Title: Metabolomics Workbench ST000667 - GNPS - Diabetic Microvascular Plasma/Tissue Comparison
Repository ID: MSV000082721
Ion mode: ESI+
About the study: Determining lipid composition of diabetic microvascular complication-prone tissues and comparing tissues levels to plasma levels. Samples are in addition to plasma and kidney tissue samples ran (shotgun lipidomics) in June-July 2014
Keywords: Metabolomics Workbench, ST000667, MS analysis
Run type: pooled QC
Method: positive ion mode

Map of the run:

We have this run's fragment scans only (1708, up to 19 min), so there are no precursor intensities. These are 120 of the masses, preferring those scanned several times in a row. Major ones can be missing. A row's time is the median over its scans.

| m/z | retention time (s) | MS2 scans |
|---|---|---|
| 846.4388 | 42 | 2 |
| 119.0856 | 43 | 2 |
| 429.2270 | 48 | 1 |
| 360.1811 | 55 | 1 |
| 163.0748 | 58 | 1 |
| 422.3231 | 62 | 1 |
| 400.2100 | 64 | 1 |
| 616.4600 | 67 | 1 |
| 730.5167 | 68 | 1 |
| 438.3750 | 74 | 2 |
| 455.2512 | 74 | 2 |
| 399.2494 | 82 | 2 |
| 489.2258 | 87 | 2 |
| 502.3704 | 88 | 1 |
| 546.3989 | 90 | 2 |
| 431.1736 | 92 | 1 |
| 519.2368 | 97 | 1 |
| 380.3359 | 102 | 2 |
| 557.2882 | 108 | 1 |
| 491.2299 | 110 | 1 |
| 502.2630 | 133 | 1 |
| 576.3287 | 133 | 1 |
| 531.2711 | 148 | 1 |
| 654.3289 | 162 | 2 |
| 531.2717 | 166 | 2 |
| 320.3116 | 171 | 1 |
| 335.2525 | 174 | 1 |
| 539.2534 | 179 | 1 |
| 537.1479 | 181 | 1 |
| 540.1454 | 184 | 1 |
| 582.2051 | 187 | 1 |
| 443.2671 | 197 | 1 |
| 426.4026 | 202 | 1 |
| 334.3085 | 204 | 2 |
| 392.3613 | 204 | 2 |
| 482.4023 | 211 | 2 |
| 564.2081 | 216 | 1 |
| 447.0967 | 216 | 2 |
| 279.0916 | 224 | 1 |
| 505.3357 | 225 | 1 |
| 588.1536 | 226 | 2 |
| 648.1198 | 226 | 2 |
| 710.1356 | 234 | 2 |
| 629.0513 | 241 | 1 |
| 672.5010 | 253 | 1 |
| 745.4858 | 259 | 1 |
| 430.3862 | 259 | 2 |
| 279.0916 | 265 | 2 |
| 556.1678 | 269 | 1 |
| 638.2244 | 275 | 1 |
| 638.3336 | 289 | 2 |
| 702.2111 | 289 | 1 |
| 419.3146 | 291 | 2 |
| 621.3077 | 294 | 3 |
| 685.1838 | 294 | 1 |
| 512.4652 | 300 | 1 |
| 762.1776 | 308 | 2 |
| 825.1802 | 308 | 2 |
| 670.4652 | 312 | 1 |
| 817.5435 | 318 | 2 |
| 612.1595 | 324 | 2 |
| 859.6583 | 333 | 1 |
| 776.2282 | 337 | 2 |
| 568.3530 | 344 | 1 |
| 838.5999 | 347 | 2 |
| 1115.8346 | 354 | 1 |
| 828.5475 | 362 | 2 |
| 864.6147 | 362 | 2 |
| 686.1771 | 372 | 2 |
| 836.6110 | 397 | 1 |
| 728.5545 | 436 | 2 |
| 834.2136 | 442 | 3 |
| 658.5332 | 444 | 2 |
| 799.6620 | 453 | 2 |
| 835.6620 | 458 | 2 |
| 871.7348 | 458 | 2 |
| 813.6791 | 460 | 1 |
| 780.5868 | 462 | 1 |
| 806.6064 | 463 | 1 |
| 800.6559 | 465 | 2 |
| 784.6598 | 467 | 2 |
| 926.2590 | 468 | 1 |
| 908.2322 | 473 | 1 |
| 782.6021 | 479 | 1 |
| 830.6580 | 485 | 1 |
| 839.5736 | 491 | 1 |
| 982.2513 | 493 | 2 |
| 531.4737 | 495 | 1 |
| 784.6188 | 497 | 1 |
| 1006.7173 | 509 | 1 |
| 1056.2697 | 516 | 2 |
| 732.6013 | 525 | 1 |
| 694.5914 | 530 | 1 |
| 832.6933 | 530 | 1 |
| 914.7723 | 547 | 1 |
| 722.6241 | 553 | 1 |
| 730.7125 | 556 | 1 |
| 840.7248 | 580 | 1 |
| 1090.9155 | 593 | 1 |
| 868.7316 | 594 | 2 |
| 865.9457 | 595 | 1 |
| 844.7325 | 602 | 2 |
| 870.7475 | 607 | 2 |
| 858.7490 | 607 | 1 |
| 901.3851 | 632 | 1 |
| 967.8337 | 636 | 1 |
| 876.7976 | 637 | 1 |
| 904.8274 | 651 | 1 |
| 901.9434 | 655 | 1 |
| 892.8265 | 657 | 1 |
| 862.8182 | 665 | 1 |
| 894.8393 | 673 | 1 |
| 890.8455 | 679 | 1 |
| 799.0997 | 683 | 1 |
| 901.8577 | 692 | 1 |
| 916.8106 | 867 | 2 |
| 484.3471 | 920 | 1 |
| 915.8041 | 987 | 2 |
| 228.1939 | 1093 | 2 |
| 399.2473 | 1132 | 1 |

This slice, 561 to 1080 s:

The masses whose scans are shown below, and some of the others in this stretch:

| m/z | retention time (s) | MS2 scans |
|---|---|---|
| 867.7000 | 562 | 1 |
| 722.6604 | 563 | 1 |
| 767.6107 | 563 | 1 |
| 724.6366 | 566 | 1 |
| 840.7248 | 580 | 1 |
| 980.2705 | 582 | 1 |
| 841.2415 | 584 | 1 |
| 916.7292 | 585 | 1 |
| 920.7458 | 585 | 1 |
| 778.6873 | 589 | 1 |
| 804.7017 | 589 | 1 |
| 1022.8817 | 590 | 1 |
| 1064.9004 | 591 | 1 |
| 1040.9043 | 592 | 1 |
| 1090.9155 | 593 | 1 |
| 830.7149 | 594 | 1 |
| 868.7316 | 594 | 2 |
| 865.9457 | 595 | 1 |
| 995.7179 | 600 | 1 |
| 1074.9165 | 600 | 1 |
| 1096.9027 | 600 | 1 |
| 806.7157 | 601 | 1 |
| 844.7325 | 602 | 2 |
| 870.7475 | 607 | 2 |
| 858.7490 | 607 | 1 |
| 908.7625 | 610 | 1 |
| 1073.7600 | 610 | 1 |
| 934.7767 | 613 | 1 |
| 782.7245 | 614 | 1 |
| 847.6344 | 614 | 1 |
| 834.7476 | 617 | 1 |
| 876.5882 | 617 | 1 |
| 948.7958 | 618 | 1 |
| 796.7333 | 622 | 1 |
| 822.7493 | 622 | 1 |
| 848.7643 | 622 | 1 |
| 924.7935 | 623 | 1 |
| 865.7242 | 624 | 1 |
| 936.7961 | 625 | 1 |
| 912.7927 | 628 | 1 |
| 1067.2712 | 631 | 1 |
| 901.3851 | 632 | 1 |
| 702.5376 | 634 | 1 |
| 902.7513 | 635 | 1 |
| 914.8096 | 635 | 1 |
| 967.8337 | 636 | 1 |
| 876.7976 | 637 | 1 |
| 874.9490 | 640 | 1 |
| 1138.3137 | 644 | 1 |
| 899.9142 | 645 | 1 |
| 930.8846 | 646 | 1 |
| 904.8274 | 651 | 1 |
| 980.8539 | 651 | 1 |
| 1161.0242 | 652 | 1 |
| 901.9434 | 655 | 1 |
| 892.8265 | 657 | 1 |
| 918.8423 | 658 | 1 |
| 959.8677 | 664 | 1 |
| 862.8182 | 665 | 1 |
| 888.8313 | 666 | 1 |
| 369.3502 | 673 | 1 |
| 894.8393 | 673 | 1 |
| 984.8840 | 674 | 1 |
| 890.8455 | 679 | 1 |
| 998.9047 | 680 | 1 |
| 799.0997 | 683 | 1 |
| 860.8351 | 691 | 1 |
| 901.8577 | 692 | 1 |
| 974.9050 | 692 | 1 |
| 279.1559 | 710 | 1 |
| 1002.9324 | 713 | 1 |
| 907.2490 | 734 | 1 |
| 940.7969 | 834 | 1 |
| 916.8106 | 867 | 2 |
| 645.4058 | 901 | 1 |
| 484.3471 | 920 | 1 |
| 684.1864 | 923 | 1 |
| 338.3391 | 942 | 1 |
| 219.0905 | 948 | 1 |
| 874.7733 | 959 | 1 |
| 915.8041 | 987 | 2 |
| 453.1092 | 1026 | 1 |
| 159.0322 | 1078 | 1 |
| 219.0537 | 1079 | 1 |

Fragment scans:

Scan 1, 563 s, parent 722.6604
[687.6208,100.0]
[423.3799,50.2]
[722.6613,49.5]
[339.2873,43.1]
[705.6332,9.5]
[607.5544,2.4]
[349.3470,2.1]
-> Ion formula C45H88NO5+; adduct and structure open.

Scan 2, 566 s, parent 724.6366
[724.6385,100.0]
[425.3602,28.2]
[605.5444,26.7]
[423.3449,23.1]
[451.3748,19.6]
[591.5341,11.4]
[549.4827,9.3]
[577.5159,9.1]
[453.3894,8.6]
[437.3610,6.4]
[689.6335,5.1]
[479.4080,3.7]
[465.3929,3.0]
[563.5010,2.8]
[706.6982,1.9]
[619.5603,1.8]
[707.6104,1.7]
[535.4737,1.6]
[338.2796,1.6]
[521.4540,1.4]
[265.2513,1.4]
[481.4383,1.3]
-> [M+NH4]+ of TG 41:1, C44H82O6 (rule-based lipid annotation).
Assigned peaks: 265.2513: C18H33O+ | 423.3449: C26H47O4+ | 425.3602: C26H49O4+ | 437.3610: C27H49O4+ | 451.3748: C28H51O4+ | 465.3929: C29H53O4+ | 479.4080: C30H55O4+ | 521.4540: C33H61O4+ | 535.4737: C34H63O4+ (loss of C10H23NO2) | 549.4827: C35H65O4+ (loss of C9H21NO2) | 563.5010: C36H67O4+ (loss of C8H19NO2) | 577.5159: C37H69O4+ (loss of C7H17NO2) | 591.5341: C38H71O4+ (loss of C6H15NO2) | 724.6385: C44H86NO6+ precursor

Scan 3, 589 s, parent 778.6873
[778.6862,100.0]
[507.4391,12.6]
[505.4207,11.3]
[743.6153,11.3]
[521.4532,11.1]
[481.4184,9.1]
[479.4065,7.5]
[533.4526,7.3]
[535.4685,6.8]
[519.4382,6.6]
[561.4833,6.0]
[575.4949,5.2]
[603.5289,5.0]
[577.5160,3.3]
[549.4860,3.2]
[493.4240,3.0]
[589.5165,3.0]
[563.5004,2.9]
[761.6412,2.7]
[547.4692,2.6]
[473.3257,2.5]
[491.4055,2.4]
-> Ion formula C48H92NO6+; adduct and structure open. Estimated probability 1.00. Class: Glycerolipids.
Assigned peaks: 479.4065: C30H55O4+ | 491.4055: C31H55O4+ | 493.4240: C31H57O4+ | 505.4207: C32H57O4+ | 507.4391: C32H59O4+ | 519.4382: C33H59O4+ | 521.4532: C33H61O4+ | 533.4526: C34H61O4+ | 535.4685: C34H63O4+ | 547.4692: C35H63O4+ | 549.4860: C35H65O4+ | 561.4833: C36H65O4+ | 563.5004: C36H67O4+ | 577.5160: C37H69O4+ | 589.5165: C38H69O4+ (loss of C10H23NO2) | 778.6862: C48H92NO6+ precursor

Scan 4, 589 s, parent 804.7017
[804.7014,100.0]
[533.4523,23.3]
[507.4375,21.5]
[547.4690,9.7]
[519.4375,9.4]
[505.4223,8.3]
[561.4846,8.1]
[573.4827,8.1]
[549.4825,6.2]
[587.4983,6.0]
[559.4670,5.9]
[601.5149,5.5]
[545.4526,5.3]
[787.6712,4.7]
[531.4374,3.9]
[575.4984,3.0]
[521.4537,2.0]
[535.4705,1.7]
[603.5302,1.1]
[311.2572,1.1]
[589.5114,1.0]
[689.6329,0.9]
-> Ion formula C50H94NO6+; adduct and structure open. Estimated probability 0.98. Class: Glycerolipids.
Assigned peaks: 311.2572: C19H35O3+ | 505.4223: C32H57O4+ | 507.4375: C32H59O4+ | 519.4375: C33H59O4+ | 521.4537: C33H61O4+ | 531.4374: C34H59O4+ | 533.4523: C34H61O4+ | 535.4705: C34H63O4+ | 545.4526: C35H61O4+ | 547.4690: C35H63O4+ | 559.4670: C36H63O4+ | 561.4846: C36H65O4+ | 573.4827: C37H65O4+ | 575.4984: C37H67O4+ | 587.4983: C38H67O4+ | 601.5149: C39H69O4+ | 603.5302: C39H71O4+ | 804.7014: C50H94NO6+ precursor

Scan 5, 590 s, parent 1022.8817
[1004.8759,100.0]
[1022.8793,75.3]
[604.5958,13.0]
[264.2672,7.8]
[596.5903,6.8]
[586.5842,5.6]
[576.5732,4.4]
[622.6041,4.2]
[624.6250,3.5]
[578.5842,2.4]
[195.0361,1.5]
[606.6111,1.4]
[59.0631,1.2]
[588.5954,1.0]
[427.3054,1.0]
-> Ion formula probably C62H118NO9+. The selected precursor is its M+2 isotope peak.

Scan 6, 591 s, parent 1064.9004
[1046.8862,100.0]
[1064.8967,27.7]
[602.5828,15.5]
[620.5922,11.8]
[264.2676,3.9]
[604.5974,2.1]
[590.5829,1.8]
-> Ion C64H122NO10+, likely [M+H]+ of C64H121NO10; structure open. Estimated probability 0.98. Class: Sphingolipids.
Assigned peaks: 602.5828: C40H76NO2+ | 620.5922: C40H78NO3+ | 1046.8862: C64H120NO9+ (loss of H2O) | 1064.8967: C64H122NO10+ precursor
Structure candidates for C64H121NO10 [M+H]+, most likely first: CCCCCCC=CCCCCCCCCCC(=O)OC1C(OCC(NC(=O)C(O)CCCCCCCCCCCCCCCCCCCC)C(O)C=CCCCCCCCCCCCCC)OC(CO)C(O)C1O (0.29) | something else (0.71)

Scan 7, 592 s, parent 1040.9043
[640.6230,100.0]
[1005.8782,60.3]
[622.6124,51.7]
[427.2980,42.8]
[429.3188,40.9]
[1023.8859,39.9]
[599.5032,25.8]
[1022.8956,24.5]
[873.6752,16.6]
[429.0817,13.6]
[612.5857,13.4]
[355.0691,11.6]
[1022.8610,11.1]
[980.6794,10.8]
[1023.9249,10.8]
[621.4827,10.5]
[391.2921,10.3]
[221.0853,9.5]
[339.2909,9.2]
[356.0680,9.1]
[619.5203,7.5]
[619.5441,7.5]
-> Ion formula probably C62H122NO10+. This ion alone may not settle the call. Estimated probability 0.55.
Assigned peaks: 339.2909: C21H39O3+ | 427.2980: C31H39O+ | 429.3188: C24H45O6+ | 622.6124: C40H80NO3+ | 640.6230: C40H82NO4+ | 1022.8956: C62H120NO9+ (loss of H2O) | 1023.8859: C62H119O10+ (loss of NH3)

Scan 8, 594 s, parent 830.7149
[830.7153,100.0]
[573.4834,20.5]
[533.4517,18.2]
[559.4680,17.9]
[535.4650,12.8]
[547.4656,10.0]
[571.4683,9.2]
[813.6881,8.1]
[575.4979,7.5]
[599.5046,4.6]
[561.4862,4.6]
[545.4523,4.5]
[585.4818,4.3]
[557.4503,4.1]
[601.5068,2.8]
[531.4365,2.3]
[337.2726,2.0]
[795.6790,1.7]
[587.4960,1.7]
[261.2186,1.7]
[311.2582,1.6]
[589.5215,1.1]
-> Ion formula C52H96NO6+; adduct and structure open. Estimated probability 0.99. Class: Glycerolipids.
Assigned peaks: 311.2582: C19H35O3+ | 337.2726: C21H37O3+ | 531.4365: C34H59O4+ | 533.4517: C34H61O4+ | 545.4523: C35H61O4+ | 559.4680: C36H63O4+ | 561.4862: C36H65O4+ | 571.4683: C37H63O4+ | 573.4834: C37H65O4+ | 589.5215: C38H69O4+ | 599.5046: C39H67O4+ | 795.6790: C52H91O5+ (loss of H2O + NH3) | 830.7153: C52H96NO6+ precursor

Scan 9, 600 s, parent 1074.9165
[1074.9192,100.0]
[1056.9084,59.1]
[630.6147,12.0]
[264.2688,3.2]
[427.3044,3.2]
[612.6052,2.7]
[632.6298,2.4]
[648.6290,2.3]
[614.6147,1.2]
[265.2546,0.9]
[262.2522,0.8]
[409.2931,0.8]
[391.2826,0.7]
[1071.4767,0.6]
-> Ion C66H124NO9+, likely [M+H]+ of C66H123NO9; structure open. Estimated probability 0.96. Class: Sphingolipids.
Assigned peaks: 264.2688: C18H34N+ | 427.3044: C24H43O6+ | 612.6052: C42H78NO+ | 630.6147: C42H80NO2+ | 632.6298: C42H82NO2+ | 1056.9084: C66H122NO8+ (loss of H2O) | 1074.9192: C66H124NO9+ precursor
Structure candidates for C66H123NO9 [M+H]+, most likely first: CCCCCCC=CCCCCCCCCCC(=O)OC1C(OCC(NC(=O)CCCCCCCCCCCCCC=CCCCCCCCC)C(O)C=CCCCCCCCCCCCCC)OC(CO)C(O)C1O (in silico) (0.17) | something else (0.83)

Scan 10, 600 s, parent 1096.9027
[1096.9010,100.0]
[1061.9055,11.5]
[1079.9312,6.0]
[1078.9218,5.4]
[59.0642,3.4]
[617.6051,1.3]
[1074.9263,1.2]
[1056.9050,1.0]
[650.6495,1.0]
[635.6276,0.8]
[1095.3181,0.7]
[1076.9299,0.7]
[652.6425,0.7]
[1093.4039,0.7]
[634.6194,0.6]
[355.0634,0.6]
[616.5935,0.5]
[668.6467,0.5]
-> Comes out with scan 9, and the two masses fit one molecule, C66H123NO9, as [M+H]+ there and [M+Na]+ here. The ion is then C66H123NNaO9+.

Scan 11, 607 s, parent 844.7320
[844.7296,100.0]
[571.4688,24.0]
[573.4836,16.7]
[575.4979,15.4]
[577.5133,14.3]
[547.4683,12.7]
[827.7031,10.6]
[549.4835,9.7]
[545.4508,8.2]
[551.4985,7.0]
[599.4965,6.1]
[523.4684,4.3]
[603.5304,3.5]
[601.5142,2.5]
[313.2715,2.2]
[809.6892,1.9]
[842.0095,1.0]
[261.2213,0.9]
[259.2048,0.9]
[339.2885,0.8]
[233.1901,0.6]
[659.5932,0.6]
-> The ion is best explained as C53H98NO6+.
Assigned peaks: 313.2715: C19H37O3+ | 523.4684: C33H63O4+ | 547.4683: C35H63O4+ | 549.4835: C35H65O4+ | 551.4985: C35H67O4+ | 571.4688: C37H63O4+ | 573.4836: C37H65O4+ | 601.5142: C39H69O4+ | 603.5304: C39H71O4+ | 844.7296: C53H98NO6+ precursor

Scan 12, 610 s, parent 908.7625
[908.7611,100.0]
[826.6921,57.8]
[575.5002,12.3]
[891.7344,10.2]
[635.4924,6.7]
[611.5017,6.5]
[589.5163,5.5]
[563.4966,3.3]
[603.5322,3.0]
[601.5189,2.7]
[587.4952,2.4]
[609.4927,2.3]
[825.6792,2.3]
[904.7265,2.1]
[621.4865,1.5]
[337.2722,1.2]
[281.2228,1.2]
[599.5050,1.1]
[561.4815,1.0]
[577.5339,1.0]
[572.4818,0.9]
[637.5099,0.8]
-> Ion formula C58H102NO6+; adduct and structure open. Estimated probability 0.97. Class: Glycerolipids.
Assigned peaks: 575.5002: C37H67O4+ | 589.5163: C38H69O4+ | 601.5189: C39H69O4+ | 603.5322: C39H71O4+ | 611.5017: C40H67O4+ | 826.6921: C52H92NO6+ (loss of C6H10) | 908.7611: C58H102NO6+ precursor

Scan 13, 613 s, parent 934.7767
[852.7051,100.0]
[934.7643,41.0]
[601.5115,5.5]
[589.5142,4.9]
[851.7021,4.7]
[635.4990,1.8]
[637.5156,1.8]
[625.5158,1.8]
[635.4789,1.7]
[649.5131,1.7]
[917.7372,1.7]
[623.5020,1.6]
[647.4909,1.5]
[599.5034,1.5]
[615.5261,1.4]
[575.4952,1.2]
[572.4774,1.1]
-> Ion formula C60H104NO6+; adduct and structure open. Estimated probability 0.98. Class: Glycerolipids.
Assigned peaks: 589.5142: C38H69O4+ | 852.7051: C54H94NO6+ (loss of C6H10)

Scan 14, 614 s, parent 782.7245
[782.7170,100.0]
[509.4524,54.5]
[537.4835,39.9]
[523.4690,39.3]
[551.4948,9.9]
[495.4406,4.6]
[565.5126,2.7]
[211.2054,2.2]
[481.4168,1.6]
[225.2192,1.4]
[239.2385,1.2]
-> Ion formula probably C48H96NO6+.
Assigned peaks: 211.2054: C14H27O+ | 495.4406: C31H59O4+ | 509.4524: C32H61O4+ | 523.4690: C33H63O4+ | 537.4835: C34H65O4+ | 782.7170: C48H96NO6+ precursor

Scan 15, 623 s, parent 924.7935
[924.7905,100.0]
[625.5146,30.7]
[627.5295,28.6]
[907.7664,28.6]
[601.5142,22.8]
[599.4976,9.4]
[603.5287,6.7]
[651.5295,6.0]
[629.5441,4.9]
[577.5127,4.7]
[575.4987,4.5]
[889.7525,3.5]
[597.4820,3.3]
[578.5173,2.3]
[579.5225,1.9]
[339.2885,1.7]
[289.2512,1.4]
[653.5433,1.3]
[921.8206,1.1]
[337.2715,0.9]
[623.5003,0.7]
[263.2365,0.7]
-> Level 4: C59H106NO6+.
Assigned peaks: 289.2512: C20H33O+ | 339.2885: C21H39O3+ | 575.4987: C37H67O4+ | 601.5142: C39H69O4+ | 625.5146: C41H69O4+ | 627.5295: C41H71O4+ | 651.5295: C43H71O4+ | 924.7905: C59H106NO6+ precursor

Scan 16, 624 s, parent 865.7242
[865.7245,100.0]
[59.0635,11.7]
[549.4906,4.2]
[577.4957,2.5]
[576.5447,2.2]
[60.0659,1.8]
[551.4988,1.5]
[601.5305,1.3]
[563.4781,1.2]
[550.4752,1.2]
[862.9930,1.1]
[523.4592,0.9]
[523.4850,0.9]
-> Ion formula probably C54H98NaO6+. Estimated probability 0.90. Class: Glycerolipids. This ion alone may not settle the call.
Assigned peaks: 549.4906: C35H65O4+ | 563.4781: C37H64NaO2+ | 577.4957: C38H66NaO2+ | 601.5305: C41H70NaO+ | 865.7245: C54H98NaO6+ precursor

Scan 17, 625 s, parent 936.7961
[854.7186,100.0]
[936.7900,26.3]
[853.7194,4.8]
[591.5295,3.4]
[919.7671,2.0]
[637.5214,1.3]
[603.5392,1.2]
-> Ion formula C60H106NO6+; adduct and structure open. Estimated probability 0.93. Class: Glycerolipids.
Assigned peaks: 854.7186: C54H96NO6+ (loss of C6H10) | 936.7900: C60H106NO6+ precursor

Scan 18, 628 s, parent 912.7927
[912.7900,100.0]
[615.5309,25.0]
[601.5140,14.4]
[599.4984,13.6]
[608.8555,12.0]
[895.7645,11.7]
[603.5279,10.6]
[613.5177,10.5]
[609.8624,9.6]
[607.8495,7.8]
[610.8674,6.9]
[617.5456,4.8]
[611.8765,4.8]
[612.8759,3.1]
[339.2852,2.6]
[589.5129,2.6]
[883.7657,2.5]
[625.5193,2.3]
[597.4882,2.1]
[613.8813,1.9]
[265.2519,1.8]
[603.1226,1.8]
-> Formula only (level 4): ion C58H106NO6+; adduct uncertain.
Assigned peaks: 265.2519: C18H33O+ | 597.4882: C39H65O4+ | 599.4984: C39H67O4+ | 601.5140: C39H69O4+ | 613.5177: C40H69O4+ | 615.5309: C40H71O4+ | 617.5456: C40H73O4+ | 625.5193: C41H69O4+ | 912.7900: C58H106NO6+ precursor

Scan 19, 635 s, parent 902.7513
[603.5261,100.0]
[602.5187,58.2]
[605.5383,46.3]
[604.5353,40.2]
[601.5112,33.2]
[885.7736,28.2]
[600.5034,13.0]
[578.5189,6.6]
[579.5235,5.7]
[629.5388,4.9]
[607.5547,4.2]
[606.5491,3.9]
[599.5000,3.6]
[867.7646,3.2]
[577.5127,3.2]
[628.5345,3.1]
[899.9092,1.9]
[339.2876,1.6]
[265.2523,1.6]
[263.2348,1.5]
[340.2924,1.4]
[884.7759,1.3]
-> Ion formula probably C54H105KNO6+. This ion alone may not settle the call.

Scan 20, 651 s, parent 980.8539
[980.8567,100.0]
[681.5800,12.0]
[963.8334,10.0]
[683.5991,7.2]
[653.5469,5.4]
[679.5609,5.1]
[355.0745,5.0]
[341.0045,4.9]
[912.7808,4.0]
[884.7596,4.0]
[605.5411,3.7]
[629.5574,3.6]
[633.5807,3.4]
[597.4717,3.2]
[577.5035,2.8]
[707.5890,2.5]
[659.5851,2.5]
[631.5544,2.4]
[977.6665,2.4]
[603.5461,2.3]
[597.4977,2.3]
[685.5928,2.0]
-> Ion formula probably C63H114NO6+. Estimated probability 0.82. Class: Glycerolipids.
Assigned peaks: 603.5461: C43H71O+ | 633.5807: C41H77O4+ | 653.5469: C43H73O4+ | 679.5609: C45H75O4+ | 681.5800: C45H77O4+ | 683.5991: C45H79O4+ | 963.8334: C63H111O6+ (loss of NH3) | 980.8567: C63H114NO6+ precursor

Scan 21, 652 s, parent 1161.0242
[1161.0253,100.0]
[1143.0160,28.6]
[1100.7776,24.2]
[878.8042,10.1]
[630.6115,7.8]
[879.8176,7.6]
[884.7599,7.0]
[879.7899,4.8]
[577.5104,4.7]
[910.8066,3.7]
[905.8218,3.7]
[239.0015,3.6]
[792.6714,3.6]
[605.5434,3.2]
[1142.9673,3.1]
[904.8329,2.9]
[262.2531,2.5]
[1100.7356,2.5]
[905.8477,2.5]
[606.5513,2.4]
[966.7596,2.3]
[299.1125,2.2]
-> Ion C72H138NO9+, likely [M+H]+ of C72H137NO9; structure open. A better scan would help confirm this. Estimated probability 0.70.
Assigned peaks: 262.2531: C18H32N+ | 299.1125: C14H19O7+ | 792.6714: C48H90NO7+ | 884.7599: C52H102NO9+ | 904.8329: C57H110NO6+ | 905.8218: C57H109O7+ | 905.8477: C58H113O6+ | 910.8066: C55H108NO8+ | 1143.0160: C72H136NO8+ (loss of H2O) | 1161.0253: C72H138NO9+ precursor

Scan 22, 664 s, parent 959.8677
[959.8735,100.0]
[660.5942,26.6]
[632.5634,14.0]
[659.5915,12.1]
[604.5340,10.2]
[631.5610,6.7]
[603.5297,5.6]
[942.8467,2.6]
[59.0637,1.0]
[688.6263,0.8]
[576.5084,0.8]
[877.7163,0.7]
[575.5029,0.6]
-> Ion formula probably C60H115N2O6+. This ion alone may not settle the call. Estimated probability 0.60.
Assigned peaks: 604.5340: C38H70NO4+ | 632.5634: C40H74NO4+ | 660.5942: C42H78NO4+ | 942.8467: C60H112NO6+ (loss of NH3) | 959.8735: C60H115N2O6+ precursor

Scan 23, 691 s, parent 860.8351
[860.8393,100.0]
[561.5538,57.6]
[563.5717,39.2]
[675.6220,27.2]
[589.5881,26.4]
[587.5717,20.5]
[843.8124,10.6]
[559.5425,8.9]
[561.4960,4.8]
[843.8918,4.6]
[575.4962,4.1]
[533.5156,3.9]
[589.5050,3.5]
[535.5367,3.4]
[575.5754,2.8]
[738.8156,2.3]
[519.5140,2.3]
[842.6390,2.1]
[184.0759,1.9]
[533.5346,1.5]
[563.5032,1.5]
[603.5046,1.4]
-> Ion formula probably C56H110NO4+. Estimated probability 0.52.
Assigned peaks: 559.5425: C38H71O2+ | 563.5717: C38H75O2+ | 575.5754: C39H75O2+ | 587.5717: C40H75O2+ | 589.5881: C40H77O2+ | 843.8124: C56H107O4+ (loss of NH3) | 860.8393: C56H110NO4+ precursor

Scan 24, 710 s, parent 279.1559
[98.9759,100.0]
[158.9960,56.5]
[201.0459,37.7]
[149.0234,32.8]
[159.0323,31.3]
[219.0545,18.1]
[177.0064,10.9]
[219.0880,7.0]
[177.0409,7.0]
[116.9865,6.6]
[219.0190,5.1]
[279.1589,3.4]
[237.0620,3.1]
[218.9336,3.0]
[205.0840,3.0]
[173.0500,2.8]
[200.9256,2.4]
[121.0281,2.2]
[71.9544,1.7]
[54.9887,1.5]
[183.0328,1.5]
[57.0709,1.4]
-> Probably not a sample metabolite as such: calcium adduct ion, CaC10H27N2O4+. Estimated probability 0.73.

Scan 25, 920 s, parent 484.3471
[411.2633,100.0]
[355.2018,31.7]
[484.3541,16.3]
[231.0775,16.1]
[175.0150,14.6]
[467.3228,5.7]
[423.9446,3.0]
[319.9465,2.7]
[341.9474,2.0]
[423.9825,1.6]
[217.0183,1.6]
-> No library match. Candidate ion formulas, none certain: C29H46N3O3+, score 0.35.

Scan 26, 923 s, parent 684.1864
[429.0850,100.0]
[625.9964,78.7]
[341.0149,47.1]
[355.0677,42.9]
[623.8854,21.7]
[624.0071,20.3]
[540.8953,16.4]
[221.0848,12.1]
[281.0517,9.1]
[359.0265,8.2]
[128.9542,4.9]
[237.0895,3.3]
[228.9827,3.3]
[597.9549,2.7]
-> Likely siloxane background ion. Estimated probability 0.95.

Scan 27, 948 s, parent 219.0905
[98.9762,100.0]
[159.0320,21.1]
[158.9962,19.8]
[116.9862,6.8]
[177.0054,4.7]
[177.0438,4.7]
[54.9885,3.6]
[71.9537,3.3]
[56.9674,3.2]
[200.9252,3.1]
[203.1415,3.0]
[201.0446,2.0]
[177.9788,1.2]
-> Likely metal adduct ion. Estimated probability 0.71.

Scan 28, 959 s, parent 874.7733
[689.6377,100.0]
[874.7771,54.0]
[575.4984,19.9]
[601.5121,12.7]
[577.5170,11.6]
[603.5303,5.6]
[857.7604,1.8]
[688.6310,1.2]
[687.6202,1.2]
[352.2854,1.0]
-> Ion formula C55H104NO6+; adduct and structure open.

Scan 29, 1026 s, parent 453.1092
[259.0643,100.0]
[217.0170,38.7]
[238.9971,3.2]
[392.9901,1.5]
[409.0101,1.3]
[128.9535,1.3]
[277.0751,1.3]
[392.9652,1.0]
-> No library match. Candidate ion formulas, none certain: C19H21N2O11+, score 0.12.

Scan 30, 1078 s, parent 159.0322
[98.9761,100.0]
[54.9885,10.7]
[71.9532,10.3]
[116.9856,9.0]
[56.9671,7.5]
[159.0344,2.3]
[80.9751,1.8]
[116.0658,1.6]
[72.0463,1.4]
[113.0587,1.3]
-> Likely inorganic or metal-containing ion. Estimated probability 0.80.

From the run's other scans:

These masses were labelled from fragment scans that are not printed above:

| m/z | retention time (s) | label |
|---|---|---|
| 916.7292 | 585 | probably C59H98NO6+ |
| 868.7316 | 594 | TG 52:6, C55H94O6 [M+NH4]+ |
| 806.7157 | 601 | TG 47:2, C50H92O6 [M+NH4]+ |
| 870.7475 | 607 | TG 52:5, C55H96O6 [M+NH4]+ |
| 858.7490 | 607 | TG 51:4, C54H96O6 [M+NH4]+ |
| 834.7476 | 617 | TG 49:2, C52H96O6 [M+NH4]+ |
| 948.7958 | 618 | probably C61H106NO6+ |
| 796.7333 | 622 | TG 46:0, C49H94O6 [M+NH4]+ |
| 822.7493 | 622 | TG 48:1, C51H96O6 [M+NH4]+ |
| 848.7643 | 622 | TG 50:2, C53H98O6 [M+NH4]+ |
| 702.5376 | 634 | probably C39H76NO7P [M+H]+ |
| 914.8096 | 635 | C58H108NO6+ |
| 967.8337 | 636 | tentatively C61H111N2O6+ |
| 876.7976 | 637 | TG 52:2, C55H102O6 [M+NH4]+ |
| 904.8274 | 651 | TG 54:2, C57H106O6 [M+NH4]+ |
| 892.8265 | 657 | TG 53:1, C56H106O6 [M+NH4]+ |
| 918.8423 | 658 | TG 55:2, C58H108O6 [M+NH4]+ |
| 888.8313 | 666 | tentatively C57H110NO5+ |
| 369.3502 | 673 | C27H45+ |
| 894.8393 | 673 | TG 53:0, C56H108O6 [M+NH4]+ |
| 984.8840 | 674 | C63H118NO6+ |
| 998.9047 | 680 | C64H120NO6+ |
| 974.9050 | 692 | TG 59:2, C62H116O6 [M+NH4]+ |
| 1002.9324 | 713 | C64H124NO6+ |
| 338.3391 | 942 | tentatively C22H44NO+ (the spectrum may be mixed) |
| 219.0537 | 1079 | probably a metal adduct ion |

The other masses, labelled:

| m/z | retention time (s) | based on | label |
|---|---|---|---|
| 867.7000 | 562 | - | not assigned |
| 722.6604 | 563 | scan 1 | probably C45H88NO5+ |
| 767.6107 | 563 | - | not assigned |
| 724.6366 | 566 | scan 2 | TG 41:1, C44H82O6 [M+NH4]+ |
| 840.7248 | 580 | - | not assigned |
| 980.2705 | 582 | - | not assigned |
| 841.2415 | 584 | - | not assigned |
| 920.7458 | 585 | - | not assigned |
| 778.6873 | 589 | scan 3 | C48H92NO6+ |
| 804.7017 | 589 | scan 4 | C50H94NO6+ |
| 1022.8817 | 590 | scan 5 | perhaps an isotope peak of C62H118NO9+ |
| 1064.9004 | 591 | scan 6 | probably C64H121NO10 [M+H]+ |
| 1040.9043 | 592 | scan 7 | tentatively C62H122NO10+ |
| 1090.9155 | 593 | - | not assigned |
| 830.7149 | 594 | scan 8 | C52H96NO6+ |
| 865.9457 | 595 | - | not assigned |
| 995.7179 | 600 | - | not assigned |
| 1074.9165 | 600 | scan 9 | probably C66H123NO9 [M+H]+ |
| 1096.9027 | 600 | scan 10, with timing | probably [M+Na]+ of the molecule that gives 1074.9165 (C66H123NO9) |
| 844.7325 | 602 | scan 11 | C53H98NO6+ |
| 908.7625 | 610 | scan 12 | C58H102NO6+ |
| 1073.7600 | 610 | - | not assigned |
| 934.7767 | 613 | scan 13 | C60H104NO6+ |
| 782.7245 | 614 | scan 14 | tentatively C48H96NO6+ |
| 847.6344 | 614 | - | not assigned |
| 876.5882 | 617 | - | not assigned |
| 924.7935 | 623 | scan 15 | C59H106NO6+ |
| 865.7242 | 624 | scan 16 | tentatively C54H98NaO6+ |
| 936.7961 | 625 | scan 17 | C60H106NO6+ |
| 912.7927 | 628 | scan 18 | C58H106NO6+ |
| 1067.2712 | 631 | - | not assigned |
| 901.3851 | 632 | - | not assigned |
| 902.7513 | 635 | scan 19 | tentatively C54H105KNO6+ |
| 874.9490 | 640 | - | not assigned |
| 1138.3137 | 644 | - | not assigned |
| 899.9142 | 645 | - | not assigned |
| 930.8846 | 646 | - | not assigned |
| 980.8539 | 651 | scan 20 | tentatively C63H114NO6+ |
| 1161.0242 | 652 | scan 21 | probably C72H137NO9 [M+H]+ |
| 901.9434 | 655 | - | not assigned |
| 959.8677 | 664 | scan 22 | tentatively C60H115N2O6+ |
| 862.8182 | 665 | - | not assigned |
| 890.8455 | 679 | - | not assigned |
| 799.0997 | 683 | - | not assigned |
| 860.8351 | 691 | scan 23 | tentatively C56H110NO4+ |
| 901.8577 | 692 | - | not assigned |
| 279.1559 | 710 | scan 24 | probably a calcium adduct ion |
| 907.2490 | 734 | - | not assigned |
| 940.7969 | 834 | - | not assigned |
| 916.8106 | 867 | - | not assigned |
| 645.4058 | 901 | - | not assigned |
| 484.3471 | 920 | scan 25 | not assigned |
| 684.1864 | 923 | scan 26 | probably a siloxane background ion |
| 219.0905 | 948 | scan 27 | probably a metal adduct ion |
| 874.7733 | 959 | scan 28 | probably C55H104NO6+ |
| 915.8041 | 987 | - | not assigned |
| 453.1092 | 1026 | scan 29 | not assigned |
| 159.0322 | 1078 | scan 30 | probably an inorganic or metal-containing ion |

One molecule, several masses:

- At 600 s, 2 masses probably come from one molecule, C66H123NO9: 1074.9165 [M+H]+ and 1096.9027 [M+Na]+.